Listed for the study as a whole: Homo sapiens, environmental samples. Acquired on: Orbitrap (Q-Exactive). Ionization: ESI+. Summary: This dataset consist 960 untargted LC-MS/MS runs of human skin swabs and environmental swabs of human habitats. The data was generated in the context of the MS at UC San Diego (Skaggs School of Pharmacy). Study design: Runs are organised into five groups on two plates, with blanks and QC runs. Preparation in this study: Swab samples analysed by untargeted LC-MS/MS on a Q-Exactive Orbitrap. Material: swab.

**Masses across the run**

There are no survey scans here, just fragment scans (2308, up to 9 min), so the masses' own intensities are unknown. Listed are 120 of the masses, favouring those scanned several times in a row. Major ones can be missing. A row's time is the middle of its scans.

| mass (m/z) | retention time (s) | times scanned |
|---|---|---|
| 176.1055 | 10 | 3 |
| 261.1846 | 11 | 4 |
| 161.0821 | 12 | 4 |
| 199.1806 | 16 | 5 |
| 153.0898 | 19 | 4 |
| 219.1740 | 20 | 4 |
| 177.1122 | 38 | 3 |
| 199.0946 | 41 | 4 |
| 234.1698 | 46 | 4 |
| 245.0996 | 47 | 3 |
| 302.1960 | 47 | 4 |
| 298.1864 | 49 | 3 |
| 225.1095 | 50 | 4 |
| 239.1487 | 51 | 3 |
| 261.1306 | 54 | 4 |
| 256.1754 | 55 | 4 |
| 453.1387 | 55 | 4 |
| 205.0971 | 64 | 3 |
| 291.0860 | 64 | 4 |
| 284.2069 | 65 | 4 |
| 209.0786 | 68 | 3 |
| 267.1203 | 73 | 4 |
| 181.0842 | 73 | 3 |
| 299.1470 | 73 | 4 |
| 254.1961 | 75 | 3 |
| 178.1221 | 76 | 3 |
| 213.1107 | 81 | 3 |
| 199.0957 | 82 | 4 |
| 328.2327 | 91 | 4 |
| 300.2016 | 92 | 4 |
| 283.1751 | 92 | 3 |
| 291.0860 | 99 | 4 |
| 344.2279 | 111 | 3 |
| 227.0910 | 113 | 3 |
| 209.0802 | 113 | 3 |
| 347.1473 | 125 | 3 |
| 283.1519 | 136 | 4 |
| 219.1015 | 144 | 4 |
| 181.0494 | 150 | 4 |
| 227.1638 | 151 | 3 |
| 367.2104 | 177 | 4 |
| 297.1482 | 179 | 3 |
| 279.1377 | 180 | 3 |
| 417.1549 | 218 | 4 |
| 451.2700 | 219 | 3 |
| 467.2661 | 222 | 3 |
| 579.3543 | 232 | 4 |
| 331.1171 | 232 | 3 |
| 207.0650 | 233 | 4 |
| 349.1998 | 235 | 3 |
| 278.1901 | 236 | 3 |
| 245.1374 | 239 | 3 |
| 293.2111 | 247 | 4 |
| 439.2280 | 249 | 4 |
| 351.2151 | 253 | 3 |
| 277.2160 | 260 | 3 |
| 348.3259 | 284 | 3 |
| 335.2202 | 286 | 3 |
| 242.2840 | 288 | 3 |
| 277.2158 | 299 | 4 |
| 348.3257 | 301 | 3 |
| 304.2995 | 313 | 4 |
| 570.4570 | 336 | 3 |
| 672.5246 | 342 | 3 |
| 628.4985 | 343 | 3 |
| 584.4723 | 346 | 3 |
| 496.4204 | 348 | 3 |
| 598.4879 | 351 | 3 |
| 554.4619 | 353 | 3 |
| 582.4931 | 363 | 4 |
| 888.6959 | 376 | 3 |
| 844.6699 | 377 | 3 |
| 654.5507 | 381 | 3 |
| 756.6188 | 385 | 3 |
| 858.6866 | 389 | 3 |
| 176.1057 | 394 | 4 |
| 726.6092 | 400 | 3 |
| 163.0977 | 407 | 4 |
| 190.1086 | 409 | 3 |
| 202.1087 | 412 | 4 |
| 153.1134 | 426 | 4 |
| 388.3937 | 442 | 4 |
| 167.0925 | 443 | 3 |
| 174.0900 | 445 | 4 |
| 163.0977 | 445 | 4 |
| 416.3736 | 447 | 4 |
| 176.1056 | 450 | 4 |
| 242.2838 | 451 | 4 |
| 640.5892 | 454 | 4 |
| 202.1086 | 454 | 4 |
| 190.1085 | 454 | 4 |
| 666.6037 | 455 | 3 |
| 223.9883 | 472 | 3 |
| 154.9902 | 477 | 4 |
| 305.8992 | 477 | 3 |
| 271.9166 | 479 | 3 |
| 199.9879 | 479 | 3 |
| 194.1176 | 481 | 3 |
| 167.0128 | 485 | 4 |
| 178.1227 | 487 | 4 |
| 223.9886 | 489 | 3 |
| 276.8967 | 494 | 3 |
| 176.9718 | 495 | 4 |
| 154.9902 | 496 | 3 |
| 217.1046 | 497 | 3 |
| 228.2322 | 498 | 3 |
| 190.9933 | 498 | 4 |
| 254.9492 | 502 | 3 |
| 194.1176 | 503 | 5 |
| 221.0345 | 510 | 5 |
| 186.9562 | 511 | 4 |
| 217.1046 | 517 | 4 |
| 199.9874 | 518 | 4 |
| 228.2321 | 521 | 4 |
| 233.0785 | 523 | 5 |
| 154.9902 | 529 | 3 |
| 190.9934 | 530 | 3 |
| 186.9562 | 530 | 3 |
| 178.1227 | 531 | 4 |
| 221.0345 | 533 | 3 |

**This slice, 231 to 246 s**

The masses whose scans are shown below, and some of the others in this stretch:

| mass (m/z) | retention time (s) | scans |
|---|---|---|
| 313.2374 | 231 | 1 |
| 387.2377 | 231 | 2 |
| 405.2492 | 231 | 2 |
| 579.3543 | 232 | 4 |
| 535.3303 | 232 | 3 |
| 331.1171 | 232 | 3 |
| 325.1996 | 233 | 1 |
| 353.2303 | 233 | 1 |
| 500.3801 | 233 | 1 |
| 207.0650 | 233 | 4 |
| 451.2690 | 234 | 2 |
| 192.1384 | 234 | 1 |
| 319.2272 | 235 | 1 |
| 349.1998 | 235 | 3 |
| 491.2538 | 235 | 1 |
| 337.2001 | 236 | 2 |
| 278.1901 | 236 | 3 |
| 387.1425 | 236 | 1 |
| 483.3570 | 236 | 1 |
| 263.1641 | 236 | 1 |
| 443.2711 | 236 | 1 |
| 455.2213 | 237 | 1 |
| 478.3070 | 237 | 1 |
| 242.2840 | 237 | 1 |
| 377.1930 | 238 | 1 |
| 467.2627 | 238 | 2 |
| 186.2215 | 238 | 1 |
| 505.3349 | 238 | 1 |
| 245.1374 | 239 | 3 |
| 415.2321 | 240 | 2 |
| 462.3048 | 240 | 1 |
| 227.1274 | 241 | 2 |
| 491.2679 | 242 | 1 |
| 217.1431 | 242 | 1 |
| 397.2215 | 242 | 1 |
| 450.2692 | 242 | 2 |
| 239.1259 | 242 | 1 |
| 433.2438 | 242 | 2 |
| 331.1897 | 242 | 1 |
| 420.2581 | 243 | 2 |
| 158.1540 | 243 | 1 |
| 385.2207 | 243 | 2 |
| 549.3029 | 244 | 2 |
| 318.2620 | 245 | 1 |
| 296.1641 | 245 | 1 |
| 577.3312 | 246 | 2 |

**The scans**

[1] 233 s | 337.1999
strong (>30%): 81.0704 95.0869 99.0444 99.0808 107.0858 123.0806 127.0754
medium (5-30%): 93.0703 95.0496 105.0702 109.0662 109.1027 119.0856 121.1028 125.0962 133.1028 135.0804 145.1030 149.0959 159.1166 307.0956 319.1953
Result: Small ions: 159.1166 C12H15+, 135.0804 C9H11O+, 127.0754 C7H11O2+, 125.0962 C8H13O+, 123.0806 C8H11O+, 119.0856 C9H11+, 107.0858 C8H11+, 105.0702 C8H9+, 99.0808 C6H11O+, 99.0444 C5H7O2+, 95.0496 C6H7O+, 93.0703 C7H9+, 81.0704 C6H9+.

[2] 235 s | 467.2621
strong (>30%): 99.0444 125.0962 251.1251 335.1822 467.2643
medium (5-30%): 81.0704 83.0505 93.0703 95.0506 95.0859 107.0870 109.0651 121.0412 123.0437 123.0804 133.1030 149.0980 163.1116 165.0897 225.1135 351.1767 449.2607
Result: Small ions: 125.0962 C8H13O+, 123.0804 C8H11O+, 109.0651 C7H9O+, 99.0444 C5H7O2+, 95.0859 C7H11+, 93.0703 C7H9+, 81.0704 C6H9+.

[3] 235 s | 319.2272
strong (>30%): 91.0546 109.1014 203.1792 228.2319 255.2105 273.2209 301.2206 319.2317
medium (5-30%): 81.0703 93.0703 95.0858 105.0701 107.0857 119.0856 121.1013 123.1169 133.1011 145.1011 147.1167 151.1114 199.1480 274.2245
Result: Ion formula C20H31O3+; adduct and structure open.
Fragment ions:
- m/z 273.2209 C19H29O+ (CH2O2 lost)
- m/z 255.2105 C19H27+ (CH2O2 + H2O lost)
- m/z 203.1792 C15H23+
- m/z 199.1480 C15H19+
- m/z 151.1114 C10H15O+
- m/z 147.1167 C11H15+
- m/z 145.1011 C11H13+
- m/z 123.1169 C9H15+
- m/z 121.1013 C9H13+
- m/z 119.0856 C9H11+
- m/z 109.1014 C8H13+
- m/z 107.0857 C8H11+
- m/z 105.0701 C8H9+
- m/z 95.0858 C7H11+
- m/z 93.0703 C7H9+
- m/z 91.0546 C7H7+
- m/z 81.0703 C6H9+

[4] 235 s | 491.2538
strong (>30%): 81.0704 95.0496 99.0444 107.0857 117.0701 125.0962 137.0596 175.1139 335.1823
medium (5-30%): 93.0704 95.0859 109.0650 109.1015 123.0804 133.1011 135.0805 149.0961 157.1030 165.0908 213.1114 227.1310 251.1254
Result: Small ions: 135.0805 C9H11O+, 125.0962 C8H13O+, 123.0804 C8H11O+, 117.0701 C9H9+, 109.1015 C8H13+, 109.0650 C7H9O+, 107.0857 C8H11+, 99.0444 C5H7O2+, 95.0859 C7H11+, 95.0496 C6H7O+, 93.0704 C7H9+, 81.0704 C6H9+.

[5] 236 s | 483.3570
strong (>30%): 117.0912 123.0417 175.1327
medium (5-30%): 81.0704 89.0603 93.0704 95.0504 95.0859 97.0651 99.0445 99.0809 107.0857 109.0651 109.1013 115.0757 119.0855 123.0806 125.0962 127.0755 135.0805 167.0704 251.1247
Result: Small ions: 135.0805 C9H11O+, 127.0755 C7H11O2+, 125.0962 C8H13O+, 123.0806 C8H11O+, 119.0855 C9H11+, 117.0912 C6H13O2+, 115.0757 C6H11O2+, 109.1013 C8H13+, 109.0651 C7H9O+, 107.0857 C8H11+, 99.0809 C6H11O+, 99.0445 C5H7O2+, 97.0651 C6H9O+, 95.0859 C7H11+, 93.0704 C7H9+, 89.0603 C4H9O2+, 81.0704 C6H9+.

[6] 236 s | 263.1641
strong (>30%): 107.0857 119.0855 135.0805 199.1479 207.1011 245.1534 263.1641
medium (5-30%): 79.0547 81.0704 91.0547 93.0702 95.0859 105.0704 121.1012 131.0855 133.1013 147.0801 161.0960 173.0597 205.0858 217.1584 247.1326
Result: Level 3: related to the [M+H]+ ion of 8-[3-oxo-2-[(E)-pent-2-enyl]cyclopenten-1-yl]octanoic acid, CCC=CCC1=C(CCCCCCCC(=O)O)CCC1=O, with -C2H6 (-30.0470 Da). (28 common, 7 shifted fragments) That gives C16H22O3 ([M+H]+). The link is tentative.
Fragment ions:
- m/z 263.1641 C16H23O3+ (precursor)
- m/z 245.1534 C16H21O2+ (H2O lost)
- m/z 217.1584 C15H21O+ (CH2O2 lost)
- m/z 161.0960 C11H13O+
- m/z 147.0801 C10H11O+
- m/z 135.0805 C9H11O+
- m/z 131.0855 C10H11+
- m/z 121.1012 C9H13+
- m/z 119.0855 C9H11+
- m/z 107.0857 C8H11+
- m/z 105.0704 C8H9+
- m/z 95.0859 C7H11+
- m/z 93.0702 C7H9+
- m/z 91.0547 C7H7+
- m/z 81.0704 C6H9+
- m/z 79.0547 C6H7+

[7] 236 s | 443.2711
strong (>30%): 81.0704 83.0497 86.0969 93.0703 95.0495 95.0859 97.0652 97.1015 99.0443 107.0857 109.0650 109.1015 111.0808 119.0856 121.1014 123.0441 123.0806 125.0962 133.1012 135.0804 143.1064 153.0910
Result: Small ions: 135.0804 C9H11O+, 125.0962 C8H13O+, 123.0806 C8H11O+, 123.0441 C7H7O2+, 121.1014 C9H13+, 119.0856 C9H11+, 111.0808 C7H11O+, 109.1015 C8H13+, 109.0650 C7H9O+, 107.0857 C8H11+, 99.0443 C5H7O2+, 97.1015 C7H13+, 97.0652 C6H9O+, 95.0859 C7H11+, 95.0495 C6H7O+, 93.0703 C7H9+, 86.0969 C5H12N+, 83.0497 C5H7O+, 81.0704 C6H9+.

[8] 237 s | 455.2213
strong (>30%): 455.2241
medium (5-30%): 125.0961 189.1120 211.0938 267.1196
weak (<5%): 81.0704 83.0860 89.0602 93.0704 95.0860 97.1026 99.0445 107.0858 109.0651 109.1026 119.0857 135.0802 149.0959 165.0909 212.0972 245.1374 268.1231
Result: Small ions: 125.0961 C8H13O+, 119.0857 C9H11+, 109.0651 C7H9O+, 107.0858 C8H11+, 99.0445 C5H7O2+, 95.0860 C7H11+, 93.0704 C7H9+, 89.0602 C4H9O2+, 83.0860 C6H11+, 81.0704 C6H9+.

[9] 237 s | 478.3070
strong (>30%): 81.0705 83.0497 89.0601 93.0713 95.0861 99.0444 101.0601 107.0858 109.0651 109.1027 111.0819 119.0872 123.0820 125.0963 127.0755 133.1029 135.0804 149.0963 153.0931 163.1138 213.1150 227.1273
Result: Small ions: 149.0963 C10H13O+, 127.0755 C7H11O2+, 125.0963 C8H13O+, 109.0651 C7H9O+, 107.0858 C8H11+, 101.0601 C5H9O2+, 99.0444 C5H7O2+, 95.0861 C7H11+, 89.0601 C4H9O2+, 83.0497 C5H7O+, 81.0705 C6H9+.

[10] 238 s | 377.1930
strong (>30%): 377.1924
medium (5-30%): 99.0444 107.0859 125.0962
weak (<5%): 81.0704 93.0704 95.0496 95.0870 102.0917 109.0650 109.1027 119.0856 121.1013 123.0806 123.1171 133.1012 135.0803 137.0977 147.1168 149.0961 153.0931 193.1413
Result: Ion formula C19H30NaO6+; adduct and structure open. Another ion of the same compound would help confirm this.
Fragment ions:
- m/z 377.1924 C19H30NaO6+ (precursor)
- m/z 149.0961 C10H13O+
- m/z 147.1168 C11H15+
- m/z 135.0803 C9H11O+
- m/z 125.0962 C8H13O+
- m/z 123.1171 C9H15+
- m/z 123.0806 C8H11O+
- m/z 121.1013 C9H13+
- m/z 119.0856 C9H11+
- m/z 109.0650 C7H9O+
- m/z 107.0859 C8H11+
- m/z 99.0444 C5H7O2+
- m/z 95.0496 C6H7O+
- m/z 93.0704 C7H9+
- m/z 81.0704 C6H9+

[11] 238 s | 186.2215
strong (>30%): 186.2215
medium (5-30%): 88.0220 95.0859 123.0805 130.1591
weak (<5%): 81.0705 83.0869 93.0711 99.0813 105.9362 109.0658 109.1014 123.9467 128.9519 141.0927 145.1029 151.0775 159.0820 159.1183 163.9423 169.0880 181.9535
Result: Best ion formula, uncertain: C12H28N+.

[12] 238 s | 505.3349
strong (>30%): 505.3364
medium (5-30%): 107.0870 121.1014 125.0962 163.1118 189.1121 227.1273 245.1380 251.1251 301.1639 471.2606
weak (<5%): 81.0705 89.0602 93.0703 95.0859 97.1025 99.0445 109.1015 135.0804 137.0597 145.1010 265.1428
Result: Best ion formula, uncertain: C24H50NaO9+. Another ion of the same compound would help confirm this.
Fragment ions:
- m/z 505.3364 C24H50NaO9+ (precursor)
- m/z 301.1639 C13H26NaO6+
- m/z 265.1428 C15H21O4+
- m/z 245.1380 C12H21O5+
- m/z 227.1273 C12H19O4+
- m/z 189.1121 C9H17O4+
- m/z 163.1118 C11H15O+
- m/z 145.1010 C11H13+
- m/z 137.0597 C8H9O2+
- m/z 135.0804 C9H11O+
- m/z 125.0962 C8H13O+
- m/z 121.1014 C9H13+
- m/z 109.1015 C8H13+
- m/z 99.0445 C5H7O2+
- m/z 95.0859 C7H11+
- m/z 93.0703 C7H9+
- m/z 89.0602 C4H9O2+
- m/z 81.0705 C6H9+

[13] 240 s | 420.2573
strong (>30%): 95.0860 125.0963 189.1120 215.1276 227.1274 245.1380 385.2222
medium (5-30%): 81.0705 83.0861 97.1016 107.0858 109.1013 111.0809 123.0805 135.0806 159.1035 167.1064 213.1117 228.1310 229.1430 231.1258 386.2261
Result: Best ion formula, uncertain: C20H38NO8+.
Fragment ions:
- m/z 385.2222 C20H33O7+ (H2O + NH3 lost)
- m/z 245.1380 C12H21O5+
- m/z 231.1258 C14H17NO2+•
- m/z 229.1430 C12H21O4+
- m/z 227.1274 C12H19O4+
- m/z 215.1276 C11H19O4+
- m/z 213.1117 C11H17O4+
- m/z 189.1120 C9H17O4+
- m/z 167.1064 C10H15O2+
- m/z 159.1035 C11H13N+•
- m/z 135.0806 C9H11O+
- m/z 125.0963 C8H13O+
- m/z 123.0805 C8H11O+
- m/z 111.0809 C7H11O+
- m/z 109.1013 C8H13+
- m/z 107.0858 C8H11+
- m/z 97.1016 C7H13+
- m/z 95.0860 C7H11+
- m/z 83.0861 C6H11+
- m/z 81.0705 C6H9+

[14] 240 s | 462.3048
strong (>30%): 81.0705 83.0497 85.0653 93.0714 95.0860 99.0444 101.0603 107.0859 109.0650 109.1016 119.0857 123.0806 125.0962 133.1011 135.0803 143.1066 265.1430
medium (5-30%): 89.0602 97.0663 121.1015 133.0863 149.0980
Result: Best ion formula, uncertain: C23H44NO8+.
Fragment ions:
- m/z 143.1066 C8H15O2+
- m/z 135.0803 C9H11O+
- m/z 125.0962 C8H13O+
- m/z 123.0806 C8H11O+
- m/z 121.1015 C9H13+
- m/z 119.0857 C9H11+
- m/z 109.1016 C8H13+
- m/z 109.0650 C7H9O+
- m/z 107.0859 C8H11+
- m/z 101.0603 C5H9O2+
- m/z 99.0444 C5H7O2+
- m/z 95.0860 C7H11+
- m/z 89.0602 C4H9O2+
- m/z 85.0653 C5H9O+
- m/z 83.0497 C5H7O+
- m/z 81.0705 C6H9+

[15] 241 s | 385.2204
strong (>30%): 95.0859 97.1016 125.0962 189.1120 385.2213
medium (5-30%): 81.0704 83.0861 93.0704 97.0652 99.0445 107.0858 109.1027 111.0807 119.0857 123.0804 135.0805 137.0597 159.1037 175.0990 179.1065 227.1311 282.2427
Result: Best ion formula, uncertain: C20H33O7+. Another ion of the same compound would help confirm this.
Fragment ions:
- m/z 385.2213 C20H33O7+ (precursor)
- m/z 189.1120 C9H17O4+
- m/z 179.1065 C11H15O2+
- m/z 137.0597 C8H9O2+
- m/z 135.0805 C9H11O+
- m/z 125.0962 C8H13O+
- m/z 123.0804 C8H11O+
- m/z 119.0857 C9H11+
- m/z 111.0807 C7H11O+
- m/z 107.0858 C8H11+
- m/z 99.0445 C5H7O2+
- m/z 97.1016 C7H13+
- m/z 97.0652 C6H9O+
- m/z 95.0859 C7H11+
- m/z 93.0704 C7H9+
- m/z 83.0861 C6H11+
- m/z 81.0704 C6H9+

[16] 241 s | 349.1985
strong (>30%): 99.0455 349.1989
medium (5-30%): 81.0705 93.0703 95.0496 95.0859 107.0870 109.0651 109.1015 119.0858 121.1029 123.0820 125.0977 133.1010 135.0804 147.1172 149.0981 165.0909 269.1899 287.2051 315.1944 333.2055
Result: Best ion formula, uncertain: C18H30NaO5+. This spectrum alone may not be enough to confirm it.

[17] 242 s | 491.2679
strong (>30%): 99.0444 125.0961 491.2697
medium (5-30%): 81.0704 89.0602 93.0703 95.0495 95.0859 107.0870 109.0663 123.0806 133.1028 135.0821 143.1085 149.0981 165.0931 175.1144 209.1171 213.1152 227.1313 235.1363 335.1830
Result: Small ions: 125.0961 C8H13O+, 123.0806 C8H11O+, 99.0444 C5H7O2+, 95.0859 C7H11+, 95.0495 C6H7O+, 93.0703 C7H9+, 89.0602 C4H9O2+, 81.0704 C6H9+.

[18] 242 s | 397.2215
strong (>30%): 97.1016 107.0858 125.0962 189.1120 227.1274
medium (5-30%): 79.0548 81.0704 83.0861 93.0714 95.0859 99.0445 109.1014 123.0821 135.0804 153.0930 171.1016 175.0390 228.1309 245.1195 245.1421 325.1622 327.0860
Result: Ranked ion formulas (unconfirmed): C21H33O7+, score 0.68. The first would be C21H32O7 as [M+H]+. If C21H33O7+: assigned product ions: 227.1274 C12H19O4+, 189.1120 C9H17O4+, 175.0390 C10H7O3+, 171.1016 C9H15O3+, 135.0804 C9H11O+, 125.0962 C8H13O+, 109.1014 C8H13+, 107.0858 C8H11+, 99.0445 C5H7O2+, 97.1016 C7H13+, 95.0859 C7H11+, 83.0861 C6H11+, 81.0704 C6H9+, 79.0548 C6H7+.

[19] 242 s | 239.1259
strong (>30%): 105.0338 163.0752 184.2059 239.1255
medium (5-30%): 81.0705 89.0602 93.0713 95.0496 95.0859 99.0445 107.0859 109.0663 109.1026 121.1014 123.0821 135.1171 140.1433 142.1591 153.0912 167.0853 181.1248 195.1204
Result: Ion formula C11H20NaO4+; adduct and structure open. Another ion of the same compound would help confirm this.

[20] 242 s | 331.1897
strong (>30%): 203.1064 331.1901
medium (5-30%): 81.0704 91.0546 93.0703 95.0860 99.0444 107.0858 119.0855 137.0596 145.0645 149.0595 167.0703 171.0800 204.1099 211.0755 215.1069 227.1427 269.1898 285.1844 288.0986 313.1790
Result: Tentatively 15-Hydroxy-7-oxodehydroabietic acid, CC(C)(O)c1ccc2c(c1)C(=O)CC1C(C)(C(=O)O)CCCC21C or a related isomer (C20H26O4, [M+H]+).
Possible structures for C20H26O4 [M+H]+ (probability):
- 15-Hydroxy-7-oxodehydroabietic acid, CC(C)(O)c1ccc2c(c1)C(=O)CC1C(C)(C(=O)O)CCCC21C (20%)
- none of these (80%)
Fragment ions:
- m/z 331.1901 C20H27O4+ (precursor)
- m/z 313.1790 C20H25O3+ (H2O lost)
- m/z 285.1844 C19H25O2+ (CH2O2 lost)
- m/z 269.1898 C19H25O+ (CH2O3 lost)
- m/z 227.1427 C16H19O+
- m/z 215.1069 C14H15O2+
- m/z 203.1064 C13H15O2+
- m/z 171.0800 C12H11O+
- m/z 167.0703 C9H11O3+
- m/z 149.0595 C9H9O2+
- m/z 145.0645 C10H9O+
- m/z 137.0596 C8H9O2+
- m/z 119.0855 C9H11+
- m/z 107.0858 C8H11+
- m/z 99.0444 C5H7O2+
- m/z 95.0860 C7H11+
- m/z 93.0703 C7H9+
- m/z 91.0546 C7H7+
- m/z 81.0704 C6H9+

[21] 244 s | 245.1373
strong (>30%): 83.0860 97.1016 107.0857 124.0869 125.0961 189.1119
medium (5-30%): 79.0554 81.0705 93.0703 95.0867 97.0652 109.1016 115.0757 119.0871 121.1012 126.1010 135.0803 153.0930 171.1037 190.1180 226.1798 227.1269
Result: Losses from the precursor: H2O to 227.1269. Ranked ion formulas (unconfirmed): C12H21O5+, score 0.62. The first would be C12H20O5 as [M+H]+. If C12H21O5+: fragment formulas: 189.1119 C9H17O4+, 135.0803 C9H11O+, 125.0961 C8H13O+, 121.1012 C9H13+, 115.0757 C6H11O2+, 109.1016 C8H13+, 107.0857 C8H11+, 97.1016 C7H13+, 97.0652 C6H9O+, 93.0703 C7H9+, 83.0860 C6H11+, 81.0705 C6H9+. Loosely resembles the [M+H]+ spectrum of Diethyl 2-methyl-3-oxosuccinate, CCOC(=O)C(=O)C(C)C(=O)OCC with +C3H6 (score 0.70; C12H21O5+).

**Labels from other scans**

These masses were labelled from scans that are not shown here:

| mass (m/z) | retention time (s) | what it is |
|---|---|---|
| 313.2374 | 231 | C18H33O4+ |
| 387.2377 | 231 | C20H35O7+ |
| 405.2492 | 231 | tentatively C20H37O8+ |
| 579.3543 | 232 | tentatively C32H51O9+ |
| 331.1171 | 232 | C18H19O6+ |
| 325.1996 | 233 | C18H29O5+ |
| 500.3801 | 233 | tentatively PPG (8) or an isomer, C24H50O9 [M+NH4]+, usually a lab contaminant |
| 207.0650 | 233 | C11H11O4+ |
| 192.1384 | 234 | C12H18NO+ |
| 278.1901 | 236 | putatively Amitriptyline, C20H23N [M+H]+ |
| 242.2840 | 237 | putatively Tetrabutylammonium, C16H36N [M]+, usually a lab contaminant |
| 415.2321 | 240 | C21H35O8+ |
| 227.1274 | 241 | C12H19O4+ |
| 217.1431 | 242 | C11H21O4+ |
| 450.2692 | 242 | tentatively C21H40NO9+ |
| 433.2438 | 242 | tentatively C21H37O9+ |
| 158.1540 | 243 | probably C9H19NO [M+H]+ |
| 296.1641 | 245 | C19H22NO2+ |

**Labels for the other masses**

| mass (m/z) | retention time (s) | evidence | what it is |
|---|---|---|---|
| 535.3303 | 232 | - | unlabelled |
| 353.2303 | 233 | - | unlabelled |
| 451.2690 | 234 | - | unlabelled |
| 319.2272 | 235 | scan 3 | C20H31O3+ |
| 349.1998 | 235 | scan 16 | tentatively C18H30NaO5+ |
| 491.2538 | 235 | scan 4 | unlabelled |
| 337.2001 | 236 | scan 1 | unlabelled |
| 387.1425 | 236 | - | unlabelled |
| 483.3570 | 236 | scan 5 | unlabelled |
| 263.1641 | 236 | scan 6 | probably C16H22O3 [M+H]+ |
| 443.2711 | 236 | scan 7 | unlabelled |
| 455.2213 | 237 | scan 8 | unlabelled |
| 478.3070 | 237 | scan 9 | unlabelled |
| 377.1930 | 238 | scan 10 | probably C19H30NaO6+ |
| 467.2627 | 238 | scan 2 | unlabelled |
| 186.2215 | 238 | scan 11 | tentatively C12H28N+ |
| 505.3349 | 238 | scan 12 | tentatively C24H50NaO9+ |
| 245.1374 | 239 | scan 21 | unlabelled |
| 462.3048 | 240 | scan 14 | tentatively C23H44NO8+ |
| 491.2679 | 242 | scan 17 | unlabelled |
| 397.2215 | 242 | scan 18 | unlabelled |
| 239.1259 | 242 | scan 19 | probably C11H20NaO4+ |
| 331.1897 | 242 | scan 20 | tentatively 15-Hydroxy-7-oxodehydroabietic acid or an isomer, C20H26O4 [M+H]+ |
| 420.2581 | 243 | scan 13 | tentatively C20H38NO8+ |
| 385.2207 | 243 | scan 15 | tentatively C20H33O7+ |
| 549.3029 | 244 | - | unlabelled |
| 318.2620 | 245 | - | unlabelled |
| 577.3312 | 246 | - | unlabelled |